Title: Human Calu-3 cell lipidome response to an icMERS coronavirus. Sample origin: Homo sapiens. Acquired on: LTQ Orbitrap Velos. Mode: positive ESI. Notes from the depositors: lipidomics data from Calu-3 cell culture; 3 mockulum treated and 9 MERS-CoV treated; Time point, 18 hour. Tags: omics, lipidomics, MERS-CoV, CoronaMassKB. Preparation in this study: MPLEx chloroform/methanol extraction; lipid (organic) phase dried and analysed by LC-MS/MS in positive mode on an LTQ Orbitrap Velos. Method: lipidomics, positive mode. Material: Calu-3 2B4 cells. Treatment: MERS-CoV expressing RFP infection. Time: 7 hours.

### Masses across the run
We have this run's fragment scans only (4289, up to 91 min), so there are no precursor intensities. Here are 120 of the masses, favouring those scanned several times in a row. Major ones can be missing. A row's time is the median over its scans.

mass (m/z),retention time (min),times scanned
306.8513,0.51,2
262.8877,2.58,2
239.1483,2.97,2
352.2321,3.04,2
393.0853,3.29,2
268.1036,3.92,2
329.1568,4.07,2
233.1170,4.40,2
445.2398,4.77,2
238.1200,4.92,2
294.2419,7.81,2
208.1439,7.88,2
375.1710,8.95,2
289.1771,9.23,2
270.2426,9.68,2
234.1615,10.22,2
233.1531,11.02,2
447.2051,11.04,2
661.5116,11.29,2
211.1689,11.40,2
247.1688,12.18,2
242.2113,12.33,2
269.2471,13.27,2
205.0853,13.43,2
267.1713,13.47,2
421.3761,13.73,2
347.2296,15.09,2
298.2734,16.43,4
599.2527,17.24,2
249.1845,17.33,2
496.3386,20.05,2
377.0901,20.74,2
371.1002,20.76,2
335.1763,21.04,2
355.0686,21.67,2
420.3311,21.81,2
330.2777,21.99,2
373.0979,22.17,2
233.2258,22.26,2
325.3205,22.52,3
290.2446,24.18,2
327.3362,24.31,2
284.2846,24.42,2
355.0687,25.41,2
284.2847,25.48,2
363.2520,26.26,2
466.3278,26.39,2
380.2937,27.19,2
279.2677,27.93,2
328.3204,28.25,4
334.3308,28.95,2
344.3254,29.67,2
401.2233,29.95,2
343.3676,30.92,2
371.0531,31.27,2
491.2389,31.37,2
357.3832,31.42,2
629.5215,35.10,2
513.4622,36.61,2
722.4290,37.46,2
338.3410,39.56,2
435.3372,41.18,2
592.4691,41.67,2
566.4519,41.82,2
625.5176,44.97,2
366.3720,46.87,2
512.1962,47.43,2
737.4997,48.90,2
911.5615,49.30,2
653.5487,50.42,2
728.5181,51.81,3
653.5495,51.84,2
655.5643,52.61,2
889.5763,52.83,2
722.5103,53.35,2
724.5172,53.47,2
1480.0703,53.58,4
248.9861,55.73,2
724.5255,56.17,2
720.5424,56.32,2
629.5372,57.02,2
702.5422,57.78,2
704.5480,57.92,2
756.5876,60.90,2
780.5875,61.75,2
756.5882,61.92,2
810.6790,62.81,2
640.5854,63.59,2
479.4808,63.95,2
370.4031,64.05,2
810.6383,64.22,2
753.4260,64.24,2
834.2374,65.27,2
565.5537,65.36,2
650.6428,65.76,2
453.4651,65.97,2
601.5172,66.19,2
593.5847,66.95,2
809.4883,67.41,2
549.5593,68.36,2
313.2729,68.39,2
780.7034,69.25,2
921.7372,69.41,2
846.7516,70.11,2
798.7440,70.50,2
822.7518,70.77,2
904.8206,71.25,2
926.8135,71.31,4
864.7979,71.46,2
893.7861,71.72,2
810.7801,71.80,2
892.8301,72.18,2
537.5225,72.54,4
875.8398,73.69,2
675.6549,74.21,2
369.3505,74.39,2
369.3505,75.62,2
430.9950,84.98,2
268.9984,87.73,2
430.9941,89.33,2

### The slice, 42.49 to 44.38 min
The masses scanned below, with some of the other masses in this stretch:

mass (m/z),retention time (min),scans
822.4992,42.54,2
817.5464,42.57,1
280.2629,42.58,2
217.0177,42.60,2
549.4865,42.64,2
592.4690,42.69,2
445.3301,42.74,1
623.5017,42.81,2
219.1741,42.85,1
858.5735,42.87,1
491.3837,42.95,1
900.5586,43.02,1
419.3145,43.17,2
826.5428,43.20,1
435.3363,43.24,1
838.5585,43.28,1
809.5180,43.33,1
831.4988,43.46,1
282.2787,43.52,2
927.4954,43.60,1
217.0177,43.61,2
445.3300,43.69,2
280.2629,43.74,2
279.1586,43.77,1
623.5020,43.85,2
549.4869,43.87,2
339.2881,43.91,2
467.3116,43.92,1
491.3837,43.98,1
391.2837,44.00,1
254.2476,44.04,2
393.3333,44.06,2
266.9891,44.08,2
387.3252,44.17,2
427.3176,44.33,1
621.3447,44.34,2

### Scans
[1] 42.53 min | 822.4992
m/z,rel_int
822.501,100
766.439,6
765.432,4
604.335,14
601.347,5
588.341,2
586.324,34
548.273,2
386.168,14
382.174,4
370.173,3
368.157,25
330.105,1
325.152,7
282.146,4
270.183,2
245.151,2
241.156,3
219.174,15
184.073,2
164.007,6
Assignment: C48H69N3NaO7+; most likely C48H69N3O7 as [M+Na]+. No structure assigned. (p = 0.89).
Annotated peaks: m/z 164.007 C4H3N3NaO3+ | m/z 219.174 C15H23O+ | m/z 241.156 C15H22NaO+ | m/z 245.151 C14H22NaO2+ | m/z 270.183 C16H25NNaO+ | m/z 282.146 C16H21NNaO2+ | m/z 325.152 C17H22N2NaO3+ | m/z 368.157 C18H23N3NaO4+ | m/z 370.173 C18H25N3NaO4+ | m/z 382.174 C19H25N3NaO4+ | m/z 386.168 C18H25N3NaO5+ | m/z 586.324 C33H45N3NaO5+ | m/z 601.347 C36H50NaO6+ | m/z 765.432 C44H60N3NaO7+• | m/z 766.439 C44H61N3NaO7+ | m/z 822.501 C48H69N3NaO7+ precursor
Ranked candidates for C48H69N3O7 [M+Na]+: 7% CC(C)(C)c1cc(Cn2c(=O)n(Cc3cc(C(C)(C)C)c(O)c(C(C)(C)C)c3)c(=O)n(Cc3cc(C(C)(C)C)c(O)c(C(C)(C)CO)c3)c2=O)cc(C(C)(C)C)c1O (in silico) | 4% CC(C)(C)c1cc(Cn2c(=O)n(Cc3cc(C(C)(C)C)c(O)c(C(C)(C)C)c3)c(=O)n(C(O)c3cc(C(C)(C)C)c(O)c(C(C)(C)C)c3)c2=O)cc(C(C)(C)C)c1O (in silico) | 4% CC(C)(C)c1cc(Cn2c(=O)n(Cc3cc(C(C)(C)C)c(O)c(C(C)(C)C)c3)c(=O)n(Cc3cc(C(C)(C)C)c(O)c(C(C)(C)C)c3O)c2=O)cc(C(C)(C)C)c1O (in silico) | 85% something else

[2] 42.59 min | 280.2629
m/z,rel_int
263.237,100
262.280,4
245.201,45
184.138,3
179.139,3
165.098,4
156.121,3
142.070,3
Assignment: The ion is C18H34NO+. A better scan would help confirm this. (p = 0.98).
Annotated peaks: m/z 263.237 C18H31O+

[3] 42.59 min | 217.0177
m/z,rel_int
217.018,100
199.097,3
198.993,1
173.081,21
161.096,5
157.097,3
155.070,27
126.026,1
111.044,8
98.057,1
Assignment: Small ions: 111.044 C6H7O2+.

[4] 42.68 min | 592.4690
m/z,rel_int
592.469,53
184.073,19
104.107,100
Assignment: C32H67NO6P+; most likely C32H66NO6P as [M+H]+. No structure assigned. (p = 0.98).
Annotated peaks: m/z 104.107 C5H14NO+ | m/z 184.073 C5H15NO4P+ | m/z 592.469 C32H67NO6P+ precursor

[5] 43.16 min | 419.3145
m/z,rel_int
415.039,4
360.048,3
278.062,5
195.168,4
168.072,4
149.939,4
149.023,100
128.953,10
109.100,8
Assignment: C26H43O4+; most likely C26H42O4 as [M+H]+. No structure assigned. (p = 0.78). Class: Benzene and substituted derivatives. A better scan would help confirm this.
Annotated peaks: m/z 109.100 C8H13+ | m/z 149.023 C8H5O3+
Ranked candidates for C26H42O4 [M+H]+: 16% Diisononyl phthalate, CC(C)CCCCCCOC(=O)c1ccccc1C(=O)OCCCCCCC(C)C | 5% Octyl decyl phthalate, CCCCCCCCCCOC(=O)c1ccccc1C(=O)OCCCCCCCC | 4% 2-O-(5-methylhexyl) 1-O-undecyl benzene-1,2-dicarboxylate, CCCCCCCCCCCOC(=O)c1ccccc1C(=O)OCCCCC(C)C | 4% Dinonyl phthalate, CCCCCCCCCOC(=O)c1ccccc1C(=O)OCCCCCCCCC | 4% 1-O-dodecyl 2-O-(4-methylpentyl) benzene-1,2-dicarboxylate, CCCCCCCCCCCCOC(=O)c1ccccc1C(=O)OCCCC(C)C | 67% something else

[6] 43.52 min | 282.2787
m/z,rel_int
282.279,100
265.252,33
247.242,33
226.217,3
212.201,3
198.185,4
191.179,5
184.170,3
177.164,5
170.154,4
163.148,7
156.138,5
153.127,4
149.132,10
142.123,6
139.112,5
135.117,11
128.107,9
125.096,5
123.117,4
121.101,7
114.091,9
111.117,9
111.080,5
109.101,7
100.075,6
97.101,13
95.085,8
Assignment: Tentatively the lipid FA 18:1 amide (C18H35NO, [M+H]+). (p = 0.61).
Annotated peaks: m/z 95.085 C7H11+ | m/z 97.101 C7H13+ | m/z 100.075 C5H10NO+ | m/z 109.101 C8H13+ | m/z 111.080 C7H11O+ | m/z 111.117 C8H15+ | m/z 114.091 C6H12NO+ | m/z 121.101 C9H13+ | m/z 123.117 C9H15+ | m/z 125.096 C8H13O+ | m/z 128.107 C7H14NO+ | m/z 135.117 C10H15+ | m/z 139.112 C9H15O+ | m/z 142.123 C8H16NO+ | m/z 149.132 C11H17+ | m/z 153.127 C10H17O+ | m/z 156.138 C9H18NO+ | m/z 170.154 C10H20NO+ | m/z 184.170 C11H22NO+ | m/z 198.185 C12H24NO+ | m/z 212.201 C13H26NO+ | m/z 226.217 C14H28NO+ | m/z 247.242 C18H31+ | m/z 265.252 C18H33O+ | m/z 282.279 C18H36NO+ precursor

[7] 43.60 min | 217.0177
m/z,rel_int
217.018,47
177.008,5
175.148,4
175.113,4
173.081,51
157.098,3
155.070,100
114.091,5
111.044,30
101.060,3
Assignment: Small ions: 111.044 C6H7O2+.

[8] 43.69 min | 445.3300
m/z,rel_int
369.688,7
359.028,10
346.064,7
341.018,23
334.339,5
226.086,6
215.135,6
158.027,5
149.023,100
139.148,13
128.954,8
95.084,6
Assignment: Best ion formula, uncertain: C28H45O4+. A better scan would help confirm this. (p = 0.83).
Annotated peaks: m/z 139.148 C10H19+ | m/z 149.023 C8H5O3+

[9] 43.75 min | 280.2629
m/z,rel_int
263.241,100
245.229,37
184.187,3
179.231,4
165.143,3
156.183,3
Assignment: The ion is C18H34NO+. A better scan would help confirm this. Much of the strong signal is not assigned to this ion.

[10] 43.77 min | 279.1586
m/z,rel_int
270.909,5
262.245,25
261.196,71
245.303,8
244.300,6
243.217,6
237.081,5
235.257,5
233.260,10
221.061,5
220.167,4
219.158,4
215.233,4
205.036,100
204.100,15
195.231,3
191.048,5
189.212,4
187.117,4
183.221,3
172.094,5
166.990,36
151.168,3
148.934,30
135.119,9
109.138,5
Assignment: Best ion formula, uncertain: C16H23O4+. A better scan would help confirm this. Much of the strong signal is not assigned to this ion.

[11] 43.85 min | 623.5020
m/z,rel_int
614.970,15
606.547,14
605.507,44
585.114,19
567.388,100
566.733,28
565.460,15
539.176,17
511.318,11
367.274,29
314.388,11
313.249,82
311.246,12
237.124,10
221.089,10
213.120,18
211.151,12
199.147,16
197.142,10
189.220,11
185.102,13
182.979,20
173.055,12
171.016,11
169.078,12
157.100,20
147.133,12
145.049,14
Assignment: Best ion formula, uncertain: C41H67O4+. Much of the strong signal is not assigned to this ion.

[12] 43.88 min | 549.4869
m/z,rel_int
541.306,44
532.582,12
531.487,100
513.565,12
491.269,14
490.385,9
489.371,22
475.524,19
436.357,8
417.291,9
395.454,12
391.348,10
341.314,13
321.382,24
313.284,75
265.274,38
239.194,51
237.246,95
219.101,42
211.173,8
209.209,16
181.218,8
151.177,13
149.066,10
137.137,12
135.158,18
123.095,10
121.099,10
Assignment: The ion is C35H65O4+. A better scan would help confirm this.

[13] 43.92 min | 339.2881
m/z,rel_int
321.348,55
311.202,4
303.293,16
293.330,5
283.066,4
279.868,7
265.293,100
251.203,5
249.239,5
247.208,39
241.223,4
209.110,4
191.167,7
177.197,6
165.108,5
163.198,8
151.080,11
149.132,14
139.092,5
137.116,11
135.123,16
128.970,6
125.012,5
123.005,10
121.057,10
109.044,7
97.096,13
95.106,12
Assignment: The ion is C21H39O3+. A better scan would help confirm this.

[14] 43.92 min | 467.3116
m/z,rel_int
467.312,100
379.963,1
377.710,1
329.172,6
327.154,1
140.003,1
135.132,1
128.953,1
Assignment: Best ion formula, uncertain: C28H44NaO4+. (p = 0.65).
Annotated peaks: m/z 329.172 C18H26NaO4+ | m/z 467.312 C28H44NaO4+ precursor
Ranked candidates for C28H44O4 [M+Na]+: 8% CC1CCC(C(C)C)C(OC(=O)C2=CCC(C(=O)OC3CC(C)CCC3C(C)C)=CC2)C1 | 6% CC1CCC(C(C)C)C(OC(=O)C2=CCC(C(=O)OC3CC(C)CCC3C(C)C)C=C2)C1 (in silico) | 86% something else

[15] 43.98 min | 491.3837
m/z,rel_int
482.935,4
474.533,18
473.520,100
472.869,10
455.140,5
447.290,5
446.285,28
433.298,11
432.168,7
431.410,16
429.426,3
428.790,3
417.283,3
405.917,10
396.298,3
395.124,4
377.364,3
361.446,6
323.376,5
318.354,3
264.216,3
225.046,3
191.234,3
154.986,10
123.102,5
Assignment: Best ion formula, uncertain: C29H51N2O4+. A better scan would help confirm this. Much of the strong signal is not assigned to this ion.

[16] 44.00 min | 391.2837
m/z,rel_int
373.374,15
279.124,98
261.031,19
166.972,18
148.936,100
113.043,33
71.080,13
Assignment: Best ion formula, uncertain: C24H39O4+. A better scan would help confirm this. Much of the strong signal is not assigned to this ion.

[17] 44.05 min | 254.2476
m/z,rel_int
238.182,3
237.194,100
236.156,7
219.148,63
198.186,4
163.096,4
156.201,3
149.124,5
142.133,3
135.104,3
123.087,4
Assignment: The ion is C16H32NO+. A better scan would help confirm this. Much of the strong signal is not assigned to this ion.

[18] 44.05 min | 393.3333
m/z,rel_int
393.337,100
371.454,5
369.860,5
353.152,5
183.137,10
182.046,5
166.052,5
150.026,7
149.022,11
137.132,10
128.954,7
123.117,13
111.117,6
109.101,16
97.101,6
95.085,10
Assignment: Best ion formula, uncertain: C25H45O3+. A better scan would help confirm this. (p = 0.68).
Annotated peaks: m/z 95.085 C7H11+ | m/z 97.101 C7H13+ | m/z 109.101 C8H13+ | m/z 111.117 C8H15+ | m/z 123.117 C9H15+ | m/z 137.132 C10H17+ | m/z 183.137 C11H19O2+ | m/z 393.337 C25H45O3+ precursor

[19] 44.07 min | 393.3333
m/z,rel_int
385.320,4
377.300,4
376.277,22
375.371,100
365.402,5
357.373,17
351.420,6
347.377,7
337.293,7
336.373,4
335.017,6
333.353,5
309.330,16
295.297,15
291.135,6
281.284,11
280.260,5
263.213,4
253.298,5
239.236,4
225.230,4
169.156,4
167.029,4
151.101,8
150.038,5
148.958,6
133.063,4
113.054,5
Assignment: Best ion formula, uncertain: C25H45O3+. A better scan would help confirm this.

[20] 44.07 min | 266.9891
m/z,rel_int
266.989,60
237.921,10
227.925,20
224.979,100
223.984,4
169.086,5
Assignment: Reads as inorganic or metal-containing ion. (p = 0.80)

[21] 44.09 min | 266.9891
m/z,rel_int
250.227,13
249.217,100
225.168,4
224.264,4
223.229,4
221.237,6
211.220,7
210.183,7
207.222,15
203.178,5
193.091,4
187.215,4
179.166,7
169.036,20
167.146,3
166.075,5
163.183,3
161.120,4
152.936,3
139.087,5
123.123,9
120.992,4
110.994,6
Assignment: Reads as inorganic or metal-containing ion. A better scan would help confirm this. (p = 0.78)

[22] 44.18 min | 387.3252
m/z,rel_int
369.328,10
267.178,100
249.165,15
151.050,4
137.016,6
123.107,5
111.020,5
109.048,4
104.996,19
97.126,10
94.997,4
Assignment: The ion is C26H43O2+. A better scan would help confirm this. Much of the strong signal is not assigned to this ion.

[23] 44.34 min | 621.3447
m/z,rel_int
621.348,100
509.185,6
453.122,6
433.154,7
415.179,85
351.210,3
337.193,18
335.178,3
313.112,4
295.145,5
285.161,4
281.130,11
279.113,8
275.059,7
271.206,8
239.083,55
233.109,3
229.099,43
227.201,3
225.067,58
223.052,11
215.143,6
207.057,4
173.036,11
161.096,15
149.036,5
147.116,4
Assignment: Ranked ion formulas (unconfirmed): C34H55O6P2+, score 0.41.

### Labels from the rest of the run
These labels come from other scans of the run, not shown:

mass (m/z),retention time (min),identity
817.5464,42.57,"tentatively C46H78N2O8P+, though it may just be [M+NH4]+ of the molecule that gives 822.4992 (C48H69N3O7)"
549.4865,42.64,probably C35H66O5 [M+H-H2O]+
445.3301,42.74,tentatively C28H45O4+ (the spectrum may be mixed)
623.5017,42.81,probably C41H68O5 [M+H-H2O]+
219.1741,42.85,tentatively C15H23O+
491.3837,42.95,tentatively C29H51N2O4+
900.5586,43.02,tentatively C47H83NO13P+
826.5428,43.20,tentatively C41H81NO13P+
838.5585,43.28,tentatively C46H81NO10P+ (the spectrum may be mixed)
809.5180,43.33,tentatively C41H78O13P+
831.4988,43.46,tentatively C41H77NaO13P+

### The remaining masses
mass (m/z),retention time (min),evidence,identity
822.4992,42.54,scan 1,probably C48H69N3O7 [M+Na]+
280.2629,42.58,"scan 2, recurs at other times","probably C18H34NO+ (perhaps background, or a peak's tail)"
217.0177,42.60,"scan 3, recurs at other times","not assigned (perhaps background, or a peak's tail)"
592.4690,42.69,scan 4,probably C32H66NO6P [M+H]+
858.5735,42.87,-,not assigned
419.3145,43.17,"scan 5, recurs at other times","probably C26H42O4 [M+H]+ (perhaps background, or a peak's tail)"
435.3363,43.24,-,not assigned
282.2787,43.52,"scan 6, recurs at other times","tentatively FA 18:1 amide, C18H35NO [M+H]+, usually a lab contaminant (perhaps background, or a peak's tail)"
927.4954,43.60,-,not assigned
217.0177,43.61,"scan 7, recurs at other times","not assigned (perhaps background, or a peak's tail)"
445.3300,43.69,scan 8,tentatively C28H45O4+
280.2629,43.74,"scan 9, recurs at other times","probably C18H34NO+ (the spectrum may be mixed) (perhaps background, or a peak's tail)"
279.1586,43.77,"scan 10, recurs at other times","tentatively C16H23O4+ (the spectrum may be mixed) (perhaps background, or a peak's tail)"
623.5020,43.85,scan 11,tentatively C41H67O4+ (the spectrum may be mixed)
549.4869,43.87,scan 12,probably C35H65O4+
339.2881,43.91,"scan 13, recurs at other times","probably C21H39O3+ (perhaps background, or a peak's tail)"
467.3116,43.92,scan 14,tentatively C28H44NaO4+
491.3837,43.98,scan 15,tentatively C29H51N2O4+ (the spectrum may be mixed)
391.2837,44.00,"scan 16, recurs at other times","tentatively C24H39O4+ (the spectrum may be mixed) (perhaps background, or a peak's tail)"
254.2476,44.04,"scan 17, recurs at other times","probably C16H32NO+ (the spectrum may be mixed) (perhaps background, or a peak's tail)"
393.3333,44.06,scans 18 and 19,tentatively C25H45O3+
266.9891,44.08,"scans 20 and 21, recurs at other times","probably an inorganic or metal-containing ion (perhaps background, or a peak's tail)"
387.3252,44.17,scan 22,probably C26H43O2+ (the spectrum may be mixed)
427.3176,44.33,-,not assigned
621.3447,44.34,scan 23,not assigned